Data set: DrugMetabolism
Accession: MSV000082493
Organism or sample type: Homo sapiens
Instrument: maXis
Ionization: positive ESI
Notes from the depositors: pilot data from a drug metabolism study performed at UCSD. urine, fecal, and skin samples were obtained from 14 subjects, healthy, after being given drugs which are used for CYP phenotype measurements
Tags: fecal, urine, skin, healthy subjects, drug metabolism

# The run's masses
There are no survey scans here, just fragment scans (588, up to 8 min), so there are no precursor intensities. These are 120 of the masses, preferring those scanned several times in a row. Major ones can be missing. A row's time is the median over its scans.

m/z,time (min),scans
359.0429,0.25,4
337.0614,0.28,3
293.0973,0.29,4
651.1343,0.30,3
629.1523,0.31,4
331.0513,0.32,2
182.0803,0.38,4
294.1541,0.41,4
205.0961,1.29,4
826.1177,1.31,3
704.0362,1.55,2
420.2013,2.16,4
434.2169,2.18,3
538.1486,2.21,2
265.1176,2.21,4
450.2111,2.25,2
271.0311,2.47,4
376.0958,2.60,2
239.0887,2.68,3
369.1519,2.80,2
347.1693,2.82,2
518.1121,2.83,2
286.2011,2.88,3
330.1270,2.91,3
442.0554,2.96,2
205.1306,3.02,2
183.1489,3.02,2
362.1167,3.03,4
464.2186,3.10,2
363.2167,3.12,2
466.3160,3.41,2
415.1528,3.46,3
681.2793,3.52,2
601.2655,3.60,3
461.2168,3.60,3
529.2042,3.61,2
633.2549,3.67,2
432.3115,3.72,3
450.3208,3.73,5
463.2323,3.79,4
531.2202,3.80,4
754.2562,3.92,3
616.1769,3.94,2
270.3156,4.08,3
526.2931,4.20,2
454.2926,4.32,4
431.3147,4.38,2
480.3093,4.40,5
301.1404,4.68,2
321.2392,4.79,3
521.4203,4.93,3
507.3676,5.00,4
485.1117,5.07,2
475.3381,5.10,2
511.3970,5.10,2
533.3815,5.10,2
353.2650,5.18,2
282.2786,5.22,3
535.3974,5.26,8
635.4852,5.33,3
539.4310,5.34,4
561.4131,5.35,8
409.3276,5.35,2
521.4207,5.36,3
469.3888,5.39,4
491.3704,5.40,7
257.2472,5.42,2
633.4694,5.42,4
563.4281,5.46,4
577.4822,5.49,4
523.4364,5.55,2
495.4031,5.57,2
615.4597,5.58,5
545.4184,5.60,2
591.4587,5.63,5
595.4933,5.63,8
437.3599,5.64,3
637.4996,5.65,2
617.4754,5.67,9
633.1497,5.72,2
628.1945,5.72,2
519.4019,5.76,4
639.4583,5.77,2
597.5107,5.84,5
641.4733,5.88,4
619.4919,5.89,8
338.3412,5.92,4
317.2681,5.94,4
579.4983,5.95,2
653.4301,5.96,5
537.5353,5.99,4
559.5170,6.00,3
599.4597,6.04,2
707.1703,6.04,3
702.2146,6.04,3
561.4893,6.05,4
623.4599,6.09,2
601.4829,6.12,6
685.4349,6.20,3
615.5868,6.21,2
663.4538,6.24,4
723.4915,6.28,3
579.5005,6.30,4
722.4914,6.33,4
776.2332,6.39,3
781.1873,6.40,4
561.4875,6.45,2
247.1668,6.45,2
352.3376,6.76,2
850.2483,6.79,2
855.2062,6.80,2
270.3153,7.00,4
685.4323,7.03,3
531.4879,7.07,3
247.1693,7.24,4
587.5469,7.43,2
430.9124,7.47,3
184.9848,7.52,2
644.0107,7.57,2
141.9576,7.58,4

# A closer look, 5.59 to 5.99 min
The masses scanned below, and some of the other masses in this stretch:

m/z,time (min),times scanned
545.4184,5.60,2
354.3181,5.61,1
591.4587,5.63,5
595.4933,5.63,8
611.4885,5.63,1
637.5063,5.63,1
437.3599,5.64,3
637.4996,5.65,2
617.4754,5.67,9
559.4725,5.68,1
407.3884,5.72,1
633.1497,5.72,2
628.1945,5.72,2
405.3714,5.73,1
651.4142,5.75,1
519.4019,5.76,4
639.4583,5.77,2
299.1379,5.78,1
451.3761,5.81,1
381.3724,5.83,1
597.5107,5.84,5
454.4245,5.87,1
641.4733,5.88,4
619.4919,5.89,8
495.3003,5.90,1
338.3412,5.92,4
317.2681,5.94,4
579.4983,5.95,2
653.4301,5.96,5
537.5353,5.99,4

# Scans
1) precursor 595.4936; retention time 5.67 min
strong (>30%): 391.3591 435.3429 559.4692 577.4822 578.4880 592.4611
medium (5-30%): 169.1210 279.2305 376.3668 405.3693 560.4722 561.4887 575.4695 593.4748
Ion formula probably C36H67O6+. Estimated probability 0.79.
Peak formulas, by exact mass: 577.4822: C36H65O5+; 559.4692: C36H63O4+; 435.3429: C27H47O4+; 405.3693: C27H49O2+; 391.3591: C26H47O2+; 279.2305: C18H31O2+; 169.1210: C10H17O2+

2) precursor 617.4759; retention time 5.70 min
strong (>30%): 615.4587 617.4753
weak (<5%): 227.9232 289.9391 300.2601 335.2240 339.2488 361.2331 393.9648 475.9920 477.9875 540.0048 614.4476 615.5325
Ion formula probably C36H66NaO6+. Another ion of the same compound would help confirm this.

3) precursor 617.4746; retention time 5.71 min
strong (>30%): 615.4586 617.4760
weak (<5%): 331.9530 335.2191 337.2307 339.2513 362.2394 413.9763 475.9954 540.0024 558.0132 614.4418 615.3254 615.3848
Ion formula probably C36H66NaO6+.

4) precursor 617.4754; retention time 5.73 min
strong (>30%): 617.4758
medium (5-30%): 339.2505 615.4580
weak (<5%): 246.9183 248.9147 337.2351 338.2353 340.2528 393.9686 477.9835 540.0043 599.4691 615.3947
Ion formula probably C36H66NaO6+. Another ion of the same compound would help confirm this.

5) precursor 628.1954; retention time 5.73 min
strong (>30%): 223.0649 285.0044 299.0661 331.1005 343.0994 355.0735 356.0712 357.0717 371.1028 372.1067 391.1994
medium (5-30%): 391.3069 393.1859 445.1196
Likely siloxane background ion. A better scan would help confirm this. Estimated probability 0.93.

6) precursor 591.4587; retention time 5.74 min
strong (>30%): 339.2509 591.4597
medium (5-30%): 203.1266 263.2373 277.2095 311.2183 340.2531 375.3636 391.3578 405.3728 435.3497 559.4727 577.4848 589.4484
Ion formula probably C36H63O6+. A better scan would help confirm this.

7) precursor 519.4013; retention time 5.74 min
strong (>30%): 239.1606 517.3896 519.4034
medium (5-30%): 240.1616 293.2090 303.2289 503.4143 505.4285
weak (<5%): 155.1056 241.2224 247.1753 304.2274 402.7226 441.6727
Ion formula probably C32H55O5+. A better scan would help confirm this. Estimated probability 0.60.
Peak formulas, by exact mass: 519.4034: C32H55O5+ (precursor); 303.2289: C20H31O2+; 293.2090: C18H29O3+; 239.1606: C14H23O3+; 155.1056: C9H15O2+

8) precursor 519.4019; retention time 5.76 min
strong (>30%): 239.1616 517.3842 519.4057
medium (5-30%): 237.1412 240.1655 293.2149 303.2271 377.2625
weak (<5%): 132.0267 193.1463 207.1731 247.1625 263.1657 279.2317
Ion formula probably C32H55O5+. A better scan would help confirm this. Estimated probability 0.71.
Peak formulas, by exact mass: 519.4057: C32H55O5+ (precursor); 279.2317: C18H31O2+; 239.1616: C14H23O3+; 207.1731: C14H23O+

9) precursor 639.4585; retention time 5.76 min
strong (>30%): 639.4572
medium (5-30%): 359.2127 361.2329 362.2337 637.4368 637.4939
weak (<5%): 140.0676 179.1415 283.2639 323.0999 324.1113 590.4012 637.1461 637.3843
Ion formula probably C38H64NaO6+. A better scan would help confirm this.

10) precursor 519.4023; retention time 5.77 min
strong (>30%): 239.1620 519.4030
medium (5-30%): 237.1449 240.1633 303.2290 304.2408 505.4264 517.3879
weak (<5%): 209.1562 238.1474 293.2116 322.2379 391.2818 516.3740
Ion formula probably C32H55O5+. A better scan would help confirm this. Estimated probability 0.72.
Peak formulas, by exact mass: 519.4030: C32H55O5+ (precursor); 303.2290: C20H31O2+; 293.2116: C18H29O3+; 239.1620: C14H23O3+; 237.1449: C14H21O3+

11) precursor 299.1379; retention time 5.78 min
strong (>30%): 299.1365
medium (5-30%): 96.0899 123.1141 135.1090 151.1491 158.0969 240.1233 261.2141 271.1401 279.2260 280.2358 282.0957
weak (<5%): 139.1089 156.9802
Ion formula probably C17H19N2O3+. A better scan would help confirm this.

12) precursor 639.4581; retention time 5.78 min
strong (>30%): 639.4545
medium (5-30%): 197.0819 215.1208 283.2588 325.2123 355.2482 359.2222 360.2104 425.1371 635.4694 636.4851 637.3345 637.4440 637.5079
Ion formula probably C38H64NaO6+. A better scan would help confirm this.

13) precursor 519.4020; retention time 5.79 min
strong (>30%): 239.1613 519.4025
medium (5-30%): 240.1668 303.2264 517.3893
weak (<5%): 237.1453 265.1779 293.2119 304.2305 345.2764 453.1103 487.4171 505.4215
Ion formula probably C32H55O5+. A better scan would help confirm this. Estimated probability 0.73.
Peak formulas, by exact mass: 519.4025: C32H55O5+ (precursor); 239.1613: C14H23O3+

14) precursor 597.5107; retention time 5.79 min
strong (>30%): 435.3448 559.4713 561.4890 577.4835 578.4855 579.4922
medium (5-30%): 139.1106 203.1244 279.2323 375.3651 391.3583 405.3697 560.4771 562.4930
Likely formula C36H68O6 ([M+H]+, ion C36H69O6+). A better scan would help confirm this. Estimated probability 0.71.
Peak formulas, by exact mass: 579.4922: C36H67O5+; 561.4890: C36H65O4+; 405.3697: C27H49O2+; 391.3583: C26H47O2+; 279.2323: C18H31O2+; 139.1106: C9H15O+

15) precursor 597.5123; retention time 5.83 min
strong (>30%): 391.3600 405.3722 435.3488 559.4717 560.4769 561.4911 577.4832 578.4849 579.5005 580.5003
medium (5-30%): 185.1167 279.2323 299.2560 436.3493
Ion formula probably C36H69O6+. A better scan would help confirm this. Estimated probability 0.82.
Peak formulas, by exact mass: 579.5005: C36H67O5+; 561.4911: C36H65O4+; 405.3722: C27H49O2+; 299.2560: C18H35O3+; 279.2323: C18H31O2+; 185.1167: C10H17O3+

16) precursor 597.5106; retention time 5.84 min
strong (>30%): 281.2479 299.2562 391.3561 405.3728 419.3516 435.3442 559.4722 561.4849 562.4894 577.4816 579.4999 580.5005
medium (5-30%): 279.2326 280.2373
Ion formula probably C36H69O6+. A better scan would help confirm this. Estimated probability 0.75.
Peak formulas, by exact mass: 579.4999: C36H67O5+; 561.4849: C36H65O4+; 405.3728: C27H49O2+; 391.3561: C26H47O2+; 299.2562: C18H35O3+; 281.2479: C18H33O2+; 279.2326: C18H31O2+

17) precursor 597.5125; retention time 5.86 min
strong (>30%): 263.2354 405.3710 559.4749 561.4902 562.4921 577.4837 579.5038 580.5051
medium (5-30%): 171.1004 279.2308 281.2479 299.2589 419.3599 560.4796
Ion formula probably C36H69O6+. A better scan would help confirm this. Estimated probability 0.69.
Peak formulas, by exact mass: 561.4902: C36H65O4+; 405.3710: C27H49O2+; 299.2589: C18H35O3+; 281.2479: C18H33O2+; 279.2308: C18H31O2+; 263.2354: C18H31O+; 171.1004: C9H15O3+

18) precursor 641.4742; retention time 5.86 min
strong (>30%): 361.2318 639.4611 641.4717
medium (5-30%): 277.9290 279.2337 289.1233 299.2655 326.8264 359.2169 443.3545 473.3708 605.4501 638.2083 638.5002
Appears at about the same time as scan 14, and the two masses fit one molecule, C36H68O6, as [M+H]+ there and [M+2Na-H]+ here. Without that clue: Ion formula probably C40H65O6+. A better scan would help confirm this.

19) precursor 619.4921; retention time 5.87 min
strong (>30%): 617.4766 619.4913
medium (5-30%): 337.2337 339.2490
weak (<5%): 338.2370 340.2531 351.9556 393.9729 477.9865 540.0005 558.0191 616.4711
Elutes with scan 14, and the two masses fit one molecule, C36H68O6, as [M+H]+ there and [M+Na]+ here. That would make the ion C36H68NaO6+.

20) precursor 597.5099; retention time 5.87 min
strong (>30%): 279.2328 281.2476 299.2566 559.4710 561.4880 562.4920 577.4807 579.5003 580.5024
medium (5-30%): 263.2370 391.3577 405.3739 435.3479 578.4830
Ion formula probably C36H69O6+. Estimated probability 0.76.
Peak formulas, by exact mass: 579.5003: C36H67O5+; 561.4880: C36H65O4+; 405.3739: C27H49O2+; 391.3577: C26H47O2+; 299.2566: C18H35O3+; 281.2476: C18H33O2+; 279.2328: C18H31O2+; 263.2370: C18H31O+

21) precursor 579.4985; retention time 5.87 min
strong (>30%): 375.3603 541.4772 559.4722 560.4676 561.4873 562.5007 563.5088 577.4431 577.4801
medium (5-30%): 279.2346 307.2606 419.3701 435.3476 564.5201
Neutral losses: H2O to 561.4873. Ranked ion formulas (unconfirmed): C37H63N4O+, score 0.09.

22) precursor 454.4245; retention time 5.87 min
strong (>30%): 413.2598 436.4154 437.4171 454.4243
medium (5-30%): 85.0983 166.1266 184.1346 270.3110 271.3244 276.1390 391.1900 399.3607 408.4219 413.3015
Ion formula probably C28H56NO3+. Estimated probability 0.84.
Peak formulas, by exact mass: 454.4243: C28H56NO3+ (precursor); 436.4154: C28H54NO2+; 408.4219: C27H54NO+

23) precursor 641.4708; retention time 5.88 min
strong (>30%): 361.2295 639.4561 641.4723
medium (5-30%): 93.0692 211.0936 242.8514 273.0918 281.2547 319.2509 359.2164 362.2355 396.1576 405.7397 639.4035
Elutes with scan 14, and the two masses fit one molecule, C36H68O6, as [M+H]+ there and [M+2Na-H]+ here. Going by this scan only: Ion formula probably C40H65O6+. A better scan would help confirm this.

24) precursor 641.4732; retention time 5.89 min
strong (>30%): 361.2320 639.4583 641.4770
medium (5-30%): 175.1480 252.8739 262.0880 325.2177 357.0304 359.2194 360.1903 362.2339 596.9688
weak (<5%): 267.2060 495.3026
Appears at about the same time as scan 14, and together they fit one molecule, C36H68O6, as [M+H]+ there and [M+2Na-H]+ here. Going by this scan only: Ion formula probably C40H65O6+. A better scan would help confirm this. Estimated probability 0.70.
Peak formulas, by exact mass: 641.4770: C40H65O6+ (precursor); 361.2320: C22H33O4+; 359.2194: C22H31O4+; 325.2177: C22H29O2+; 175.1480: C13H19+

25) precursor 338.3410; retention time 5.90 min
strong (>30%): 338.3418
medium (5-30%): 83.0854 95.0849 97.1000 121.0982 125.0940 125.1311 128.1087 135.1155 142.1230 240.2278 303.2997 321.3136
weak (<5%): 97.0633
A weak lead: FA 22:1 amide, C22H43NO, [M+H]+. Estimated probability 0.52.
Peak formulas, by exact mass: 338.3418: C22H44NO+ (precursor); 321.3136: C22H41O+; 142.1230: C8H16NO+; 135.1155: C10H15+; 125.1311: C9H17+; 125.0940: C8H13O+; 97.1000: C7H13+; 97.0633: C6H9O+; 95.0849: C7H11+; 83.0854: C6H11+

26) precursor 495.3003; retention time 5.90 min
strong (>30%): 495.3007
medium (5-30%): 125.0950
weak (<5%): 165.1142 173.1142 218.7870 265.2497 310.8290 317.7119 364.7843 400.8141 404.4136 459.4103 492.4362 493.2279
The ion is C29H45NaO3P+. Another ion of the same compound would help confirm this.

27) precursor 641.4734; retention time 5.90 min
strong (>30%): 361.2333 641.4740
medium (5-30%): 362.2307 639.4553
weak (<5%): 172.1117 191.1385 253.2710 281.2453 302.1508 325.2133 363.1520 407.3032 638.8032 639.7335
Elutes with scan 14, and the two masses fit one molecule, C36H68O6, as [M+H]+ there and [M+2Na-H]+ here. Without that clue: Ion formula probably C40H65O6+. A better scan would help confirm this. Estimated probability 0.73.
Peak formulas, by exact mass: 641.4740: C40H65O6+ (precursor); 361.2333: C22H33O4+; 325.2133: C22H29O2+; 281.2453: C18H33O2+

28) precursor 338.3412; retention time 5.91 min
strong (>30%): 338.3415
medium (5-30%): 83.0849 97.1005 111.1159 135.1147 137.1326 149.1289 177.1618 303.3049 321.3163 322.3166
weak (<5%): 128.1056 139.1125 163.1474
Likely formula C22H43NO ([M+H]+, ion C22H44NO+). Estimated probability 0.96. Class: Fatty Acyls.
Peak formulas, by exact mass: 338.3415: C22H44NO+ (precursor); 321.3163: C22H41O+; 303.3049: C22H39+; 177.1618: C13H21+; 163.1474: C12H19+; 139.1125: C9H15O+; 137.1326: C10H17+; 135.1147: C10H15+; 128.1056: C7H14NO+; 111.1159: C8H15+; 97.1005: C7H13+; 83.0849: C6H11+

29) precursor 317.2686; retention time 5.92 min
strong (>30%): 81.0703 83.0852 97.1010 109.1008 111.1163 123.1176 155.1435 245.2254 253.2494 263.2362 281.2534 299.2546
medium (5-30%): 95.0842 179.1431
Ion formula probably C18H37O4+. Estimated probability 0.84. Class: Fatty Acyls.
Peak formulas, by exact mass: 299.2546: C18H35O3+; 263.2362: C18H31O+; 253.2494: C17H33O+; 245.2254: C18H29+; 155.1435: C10H19O+; 123.1176: C9H15+; 111.1163: C8H15+; 109.1008: C8H13+; 97.1010: C7H13+; 95.0842: C7H11+; 83.0852: C6H11+; 81.0703: C6H9+

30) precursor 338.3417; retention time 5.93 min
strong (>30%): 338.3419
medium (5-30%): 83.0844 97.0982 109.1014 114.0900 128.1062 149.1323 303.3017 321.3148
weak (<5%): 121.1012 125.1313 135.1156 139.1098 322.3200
Likely formula C22H43NO ([M+H]+, ion C22H44NO+). Estimated probability 0.97. Class: Fatty Acyls.
Peak formulas, by exact mass: 338.3419: C22H44NO+ (precursor); 321.3148: C22H41O+; 303.3017: C22H39+; 149.1323: C11H17+; 139.1098: C9H15O+; 135.1156: C10H15+; 128.1062: C7H14NO+; 125.1313: C9H17+; 121.1012: C9H13+; 114.0900: C6H12NO+; 109.1014: C8H13+; 83.0844: C6H11+

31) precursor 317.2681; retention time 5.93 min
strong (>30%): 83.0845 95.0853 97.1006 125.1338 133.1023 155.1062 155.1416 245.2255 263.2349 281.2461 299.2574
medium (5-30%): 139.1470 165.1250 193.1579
Tentatively 9,10-Dihydroxystearic acid, CCCCCCCCC(O)C(O)CCCCCCCC(=O)O or a related isomer (C18H36O4, [M+H]+). Estimated probability 0.58. Class: Fatty Acyls.
Peak formulas, by exact mass: 299.2574: C18H35O3+; 281.2461: C18H33O2+; 263.2349: C18H31O+; 245.2255: C18H29+; 165.1250: C11H17O+; 155.1416: C10H19O+; 155.1062: C9H15O2+; 139.1470: C10H19+; 133.1023: C10H13+; 97.1006: C7H13+; 95.0853: C7H11+; 83.0845: C6H11+
Ranked candidates for C18H36O4 [M+H]+: 9,10-Dihydroxystearic acid, CCCCCCCCC(O)C(O)CCCCCCCC(=O)O 0.45; 9,18-dihydroxyoctadecanoic acid, O=C(O)CCCCCCCC(O)CCCCCCCCCO 0.07; 8,11-dihydroxyoctadecanoic acid, CCCCCCCC(O)CCC(O)CCCCCCC(=O)O 0.03; something else 0.45

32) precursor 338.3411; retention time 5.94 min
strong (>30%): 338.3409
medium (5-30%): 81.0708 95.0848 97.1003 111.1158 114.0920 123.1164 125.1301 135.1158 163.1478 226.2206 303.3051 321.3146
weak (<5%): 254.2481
A weak lead: FA 22:1 amide, C22H43NO, [M+H]+. Estimated probability 0.59.
Peak formulas, by exact mass: 338.3409: C22H44NO+ (precursor); 321.3146: C22H41O+; 303.3051: C22H39+; 254.2481: C16H32NO+; 163.1478: C12H19+; 135.1158: C10H15+; 123.1164: C9H15+; 114.0920: C6H12NO+; 111.1158: C8H15+; 97.1003: C7H13+; 95.0848: C7H11+; 81.0708: C6H9+

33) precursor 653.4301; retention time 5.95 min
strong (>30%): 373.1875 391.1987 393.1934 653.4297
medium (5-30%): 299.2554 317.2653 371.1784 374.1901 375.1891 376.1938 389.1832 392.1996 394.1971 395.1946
Ranked ion formulas (unconfirmed): C35H62N2O7P+, score 0.10.

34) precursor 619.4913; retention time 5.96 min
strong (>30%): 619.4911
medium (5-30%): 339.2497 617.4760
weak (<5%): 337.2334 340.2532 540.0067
Comes out with scan 14, and the two masses fit one molecule, C36H68O6, as [M+H]+ there and [M+Na]+ here. From this scan alone: Ranked ion formulas (unconfirmed): C36H68NaO6+, score 0.09.

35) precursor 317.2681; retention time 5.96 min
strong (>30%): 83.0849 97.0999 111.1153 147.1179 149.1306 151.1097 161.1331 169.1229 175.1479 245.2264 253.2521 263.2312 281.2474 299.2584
Likely formula C18H36O4 ([M+H]+, ion C18H37O4+). Estimated probability 0.93. Class: Fatty Acyls.
Peak formulas, by exact mass: 299.2584: C18H35O3+; 281.2474: C18H33O2+; 253.2521: C17H33O+; 245.2264: C18H29+; 169.1229: C10H17O2+; 161.1331: C12H17+; 151.1097: C10H15O+; 149.1306: C11H17+; 111.1153: C8H15+; 97.0999: C7H13+; 83.0849: C6H11+

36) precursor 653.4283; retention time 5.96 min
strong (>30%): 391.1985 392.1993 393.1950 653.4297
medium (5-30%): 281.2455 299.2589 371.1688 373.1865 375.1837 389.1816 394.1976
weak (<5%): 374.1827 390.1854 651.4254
Ranked ion formulas (unconfirmed): C35H62N2O7P+, score 0.27; C37H57N4O6+, score 0.09.

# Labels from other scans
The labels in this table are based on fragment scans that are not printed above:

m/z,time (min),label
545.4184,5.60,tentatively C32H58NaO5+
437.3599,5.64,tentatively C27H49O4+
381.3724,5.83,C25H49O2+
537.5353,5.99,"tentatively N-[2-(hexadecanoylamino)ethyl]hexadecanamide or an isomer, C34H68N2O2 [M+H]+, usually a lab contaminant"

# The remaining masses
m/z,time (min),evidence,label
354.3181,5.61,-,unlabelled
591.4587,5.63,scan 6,tentatively C36H63O6+
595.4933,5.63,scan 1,tentatively C36H67O6+
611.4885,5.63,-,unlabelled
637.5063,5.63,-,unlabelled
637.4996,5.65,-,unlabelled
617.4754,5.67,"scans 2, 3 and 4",tentatively C36H66NaO6+
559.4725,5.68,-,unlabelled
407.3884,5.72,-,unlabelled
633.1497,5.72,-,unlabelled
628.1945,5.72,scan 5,probably a siloxane background ion
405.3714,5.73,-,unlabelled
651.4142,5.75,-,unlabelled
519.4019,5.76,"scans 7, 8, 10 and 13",tentatively C32H55O5+
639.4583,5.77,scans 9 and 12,tentatively C38H64NaO6+
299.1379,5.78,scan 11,tentatively C17H19N2O3+
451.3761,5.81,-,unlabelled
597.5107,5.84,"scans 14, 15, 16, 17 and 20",probably C36H68O6 [M+H]+
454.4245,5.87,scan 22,tentatively C28H56NO3+
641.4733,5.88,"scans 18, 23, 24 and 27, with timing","tentatively C40H65O6+, though it may just be [M+2Na-H]+ of the molecule that gives 597.5107 (C36H68O6)"
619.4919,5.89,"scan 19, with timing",probably [M+Na]+ of the molecule that gives 597.5107 (C36H68O6)
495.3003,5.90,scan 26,probably C29H45NaO3P+
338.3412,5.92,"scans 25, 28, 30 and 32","tentatively FA 22:1 amide, C22H43NO [M+H]+, usually a lab contaminant"
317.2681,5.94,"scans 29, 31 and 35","tentatively 9,10-Dihydroxystearic acid or an isomer, C18H36O4 [M+H]+"
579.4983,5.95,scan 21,unlabelled
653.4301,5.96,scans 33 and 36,unlabelled

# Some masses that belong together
- At 5.84 min, 2 masses probably come from one molecule, C36H68O6: 597.5107 [M+H]+ and 619.4919 [M+Na]+.